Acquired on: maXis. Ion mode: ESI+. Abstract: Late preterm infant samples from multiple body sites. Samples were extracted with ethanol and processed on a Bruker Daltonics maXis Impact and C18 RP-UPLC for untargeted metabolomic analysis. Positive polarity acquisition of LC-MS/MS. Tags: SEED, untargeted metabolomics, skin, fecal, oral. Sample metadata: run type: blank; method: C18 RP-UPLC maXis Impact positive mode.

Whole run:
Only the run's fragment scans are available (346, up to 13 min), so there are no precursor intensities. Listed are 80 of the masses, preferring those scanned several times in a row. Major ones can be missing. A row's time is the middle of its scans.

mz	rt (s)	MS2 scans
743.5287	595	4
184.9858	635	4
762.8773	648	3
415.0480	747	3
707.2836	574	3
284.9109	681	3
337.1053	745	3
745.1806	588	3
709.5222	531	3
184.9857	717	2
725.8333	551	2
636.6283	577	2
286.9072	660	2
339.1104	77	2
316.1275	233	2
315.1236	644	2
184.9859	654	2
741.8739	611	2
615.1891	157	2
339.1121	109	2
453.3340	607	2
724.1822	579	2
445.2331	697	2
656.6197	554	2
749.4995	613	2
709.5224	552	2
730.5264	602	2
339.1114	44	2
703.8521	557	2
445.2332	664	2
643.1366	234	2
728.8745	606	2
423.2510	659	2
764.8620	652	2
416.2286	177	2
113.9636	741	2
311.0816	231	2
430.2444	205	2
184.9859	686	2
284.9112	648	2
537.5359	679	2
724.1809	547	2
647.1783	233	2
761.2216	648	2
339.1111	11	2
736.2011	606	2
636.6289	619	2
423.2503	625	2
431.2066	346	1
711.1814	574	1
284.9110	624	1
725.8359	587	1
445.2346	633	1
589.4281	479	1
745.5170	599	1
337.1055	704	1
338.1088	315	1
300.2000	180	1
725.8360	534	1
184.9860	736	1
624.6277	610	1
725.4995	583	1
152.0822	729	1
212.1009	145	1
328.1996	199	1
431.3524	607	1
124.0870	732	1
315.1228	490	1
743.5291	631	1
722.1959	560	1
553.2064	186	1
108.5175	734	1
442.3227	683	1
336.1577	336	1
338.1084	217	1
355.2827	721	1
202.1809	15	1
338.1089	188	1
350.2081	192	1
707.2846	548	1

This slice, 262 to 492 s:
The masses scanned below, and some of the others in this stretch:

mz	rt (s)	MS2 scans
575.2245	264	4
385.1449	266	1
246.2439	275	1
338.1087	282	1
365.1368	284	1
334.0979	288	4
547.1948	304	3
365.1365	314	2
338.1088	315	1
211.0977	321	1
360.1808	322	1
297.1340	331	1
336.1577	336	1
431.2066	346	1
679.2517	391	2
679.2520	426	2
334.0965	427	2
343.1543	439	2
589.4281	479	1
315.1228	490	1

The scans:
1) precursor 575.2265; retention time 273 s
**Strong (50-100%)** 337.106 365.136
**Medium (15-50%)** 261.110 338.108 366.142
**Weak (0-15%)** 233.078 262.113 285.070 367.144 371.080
Ion C31H36NaO9+, likely [M+Na]+ of C31H36O9; structure open.
Assigned peaks: 233.078 C11H14NaO4+

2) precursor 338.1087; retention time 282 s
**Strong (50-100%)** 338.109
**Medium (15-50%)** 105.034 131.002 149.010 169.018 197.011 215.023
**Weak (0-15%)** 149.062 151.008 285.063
Tentative composition C18H18NaO5+. What was isolated is the M+1 isotope of that ion.

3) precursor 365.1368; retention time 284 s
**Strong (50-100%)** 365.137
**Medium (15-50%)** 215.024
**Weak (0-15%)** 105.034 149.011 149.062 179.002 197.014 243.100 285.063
Tentative composition C20H22NaO5+. A better scan would help confirm this.

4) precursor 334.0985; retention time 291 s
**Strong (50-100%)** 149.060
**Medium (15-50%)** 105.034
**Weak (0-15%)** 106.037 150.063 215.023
No confident formula. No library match.

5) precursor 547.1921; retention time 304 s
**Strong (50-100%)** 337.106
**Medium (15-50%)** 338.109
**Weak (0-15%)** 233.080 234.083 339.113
Ranked ion formulas (unconfirmed): C26H31N2O11+, score 0.11. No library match.

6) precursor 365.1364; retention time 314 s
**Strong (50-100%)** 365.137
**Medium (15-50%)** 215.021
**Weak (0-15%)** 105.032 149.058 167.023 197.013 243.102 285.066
Tentative composition C20H22NaO5+. A better scan would help confirm this.

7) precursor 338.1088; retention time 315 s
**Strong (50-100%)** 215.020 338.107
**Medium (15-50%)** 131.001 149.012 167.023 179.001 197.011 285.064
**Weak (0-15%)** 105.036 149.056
Tentative composition C18H18NaO5+. What was isolated is the M+1 isotope of that ion.

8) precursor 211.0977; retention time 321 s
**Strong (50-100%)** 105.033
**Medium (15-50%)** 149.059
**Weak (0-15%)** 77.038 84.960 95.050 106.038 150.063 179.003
Likely 2-(2-Hydroxyethoxy)ethyl benzoate, O=C(OCCOCCO)c1ccccc1 (C11H14O4, [M+H]+).
Chance of each structure for C11H14O4 [M+H]+: 2-(2-Hydroxyethoxy)ethyl benzoate, O=C(OCCOCCO)c1ccccc1 (75%); something else (25%)
Assigned peaks: 95.050 C6H7O+; 105.033 C7H5O+ benzoyl; 149.059 C9H9O2+ (*CCOC(=O)c1ccccc1)

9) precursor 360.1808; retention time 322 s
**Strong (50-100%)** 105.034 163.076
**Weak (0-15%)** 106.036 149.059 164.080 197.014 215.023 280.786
[M+NH4]+ of C20H22O5; best candidate, uncertain: Di(propylene glycol) dibenzoate, CC(COCC(C)OC(=O)c1ccccc1)OC(=O)c1ccccc1.
Chance of each structure for C20H22O5 [M+NH4]+: Di(propylene glycol) dibenzoate, CC(COCC(C)OC(=O)c1ccccc1)OC(=O)c1ccccc1 (62%); 2-(2-benzoyloxypropoxy)propyl benzoate, CC(COC(=O)c1ccccc1)OCC(C)OC(=O)c1ccccc1 (14%); 2-(1-benzoyloxypropan-2-yloxy)propyl benzoate, CC(COC(=O)c1ccccc1)OC(C)COC(=O)c1ccccc1 (6%); 3-(3-benzoyloxypropoxy)propyl benzoate, O=C(OCCCOCCCOC(=O)c1ccccc1)c1ccccc1 (4%); something else (14%)
Assigned peaks: 105.034 C7H5O+; 149.059 C9H9O2+; 163.076 C10H11O2+

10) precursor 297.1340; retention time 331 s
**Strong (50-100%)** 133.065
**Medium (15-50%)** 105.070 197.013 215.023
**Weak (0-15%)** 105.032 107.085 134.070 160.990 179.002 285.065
Tentative composition C15H21O6+.
Assigned peaks: 105.032 C7H5O+; 105.070 C8H9+; 107.085 C8H11+; 133.065 C9H9O+

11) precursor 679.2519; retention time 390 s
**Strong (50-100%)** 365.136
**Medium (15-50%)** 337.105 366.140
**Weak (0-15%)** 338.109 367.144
Ion C38H40NaO10+, likely [2M+Na]+ of C19H20O5; structure open. Another ion of the same compound would help confirm this.

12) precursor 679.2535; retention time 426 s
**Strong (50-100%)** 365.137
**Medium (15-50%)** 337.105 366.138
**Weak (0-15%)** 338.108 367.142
Ranked ion formulas (unconfirmed): C40H39O10+, score 0.18. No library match.

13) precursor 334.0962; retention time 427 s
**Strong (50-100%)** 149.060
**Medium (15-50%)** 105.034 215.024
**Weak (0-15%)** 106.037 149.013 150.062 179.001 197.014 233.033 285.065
Ranked ion formulas (unconfirmed): C15H17N3O4P+, score 0.10. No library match.

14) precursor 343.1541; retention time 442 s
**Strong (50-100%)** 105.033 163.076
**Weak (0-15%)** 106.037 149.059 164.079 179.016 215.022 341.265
[M+H]+ of C20H22O5; best candidate, uncertain: Di(propylene glycol) dibenzoate, CC(COCC(C)OC(=O)c1ccccc1)OC(=O)c1ccccc1.
Chance of each structure for C20H22O5 [M+H]+: Di(propylene glycol) dibenzoate, CC(COCC(C)OC(=O)c1ccccc1)OC(=O)c1ccccc1 (60%); 2-(2-benzoyloxypropoxy)propyl benzoate, CC(COC(=O)c1ccccc1)OCC(C)OC(=O)c1ccccc1 (11%); 3-(3-benzoyloxypropoxy)propyl benzoate, O=C(OCCCOCCCOC(=O)c1ccccc1)c1ccccc1 (10%); 2-(1-benzoyloxypropan-2-yloxy)propyl benzoate, CC(COC(=O)c1ccccc1)OC(C)COC(=O)c1ccccc1 (9%); something else (10%)
Assigned peaks: 105.033 C7H5O+; 149.059 C9H9O2+; 163.076 C10H11O2+

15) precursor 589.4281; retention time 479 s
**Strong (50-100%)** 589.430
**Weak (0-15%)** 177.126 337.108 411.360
Ion C30H62NaO9+, likely [M+Na]+ of C30H62O9; structure open. Another ion of the same compound would help confirm this.

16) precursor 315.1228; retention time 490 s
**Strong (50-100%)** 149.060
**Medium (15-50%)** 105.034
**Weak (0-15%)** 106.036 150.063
Likely Diethylene glycol dibenzoate, O=C(OCCOCCOC(=O)c1ccccc1)c1ccccc1 or a close isomer (C18H18O5, [M+H]+).
Chance of each structure for C18H18O5 [M+H]+: Diethylene glycol dibenzoate, O=C(OCCOCCOC(=O)c1ccccc1)c1ccccc1 (42%); something else (58%)
Assigned peaks: 105.034 C7H5O+; 149.060 C9H9O2+

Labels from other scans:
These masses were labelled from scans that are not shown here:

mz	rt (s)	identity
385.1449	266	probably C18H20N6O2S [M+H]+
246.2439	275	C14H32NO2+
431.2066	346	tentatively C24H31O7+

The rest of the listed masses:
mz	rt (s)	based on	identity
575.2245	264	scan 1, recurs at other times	probably C31H36O9 [M+Na]+ (perhaps background, or a peak's tail)
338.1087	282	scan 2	perhaps an isotope peak of C18H18NaO5+
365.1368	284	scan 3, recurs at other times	tentatively C20H22NaO5+ (perhaps background, or a peak's tail)
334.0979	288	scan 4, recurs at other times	unassigned (perhaps background, or a peak's tail)
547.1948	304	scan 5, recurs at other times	unassigned (perhaps background, or a peak's tail)
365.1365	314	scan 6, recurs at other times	tentatively C20H22NaO5+ (perhaps background, or a peak's tail)
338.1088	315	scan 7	perhaps an isotope peak of C18H18NaO5+
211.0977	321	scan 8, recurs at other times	likely 2-(2-Hydroxyethoxy)ethyl benzoate, C11H14O4 [M+H]+, usually a lab contaminant (perhaps background, or a peak's tail)
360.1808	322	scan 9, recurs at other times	tentatively Di(propylene glycol) dibenzoate, C20H22O5 [M+NH4]+, usually a lab contaminant (perhaps background, or a peak's tail)
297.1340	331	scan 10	tentatively C15H21O6+
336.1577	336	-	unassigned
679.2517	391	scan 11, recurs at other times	probably C19H20O5 [2M+Na]+ (perhaps background, or a peak's tail)
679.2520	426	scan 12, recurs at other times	unassigned (perhaps background, or a peak's tail)
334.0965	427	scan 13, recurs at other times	unassigned (perhaps background, or a peak's tail)
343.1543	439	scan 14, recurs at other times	tentatively Di(propylene glycol) dibenzoate, C20H22O5 [M+H]+, usually a lab contaminant (perhaps background, or a peak's tail)
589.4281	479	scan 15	probably C30H62O9 [M+Na]+
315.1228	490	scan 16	likely Diethylene glycol dibenzoate or an isomer, C18H18O5 [M+H]+, usually a lab contaminant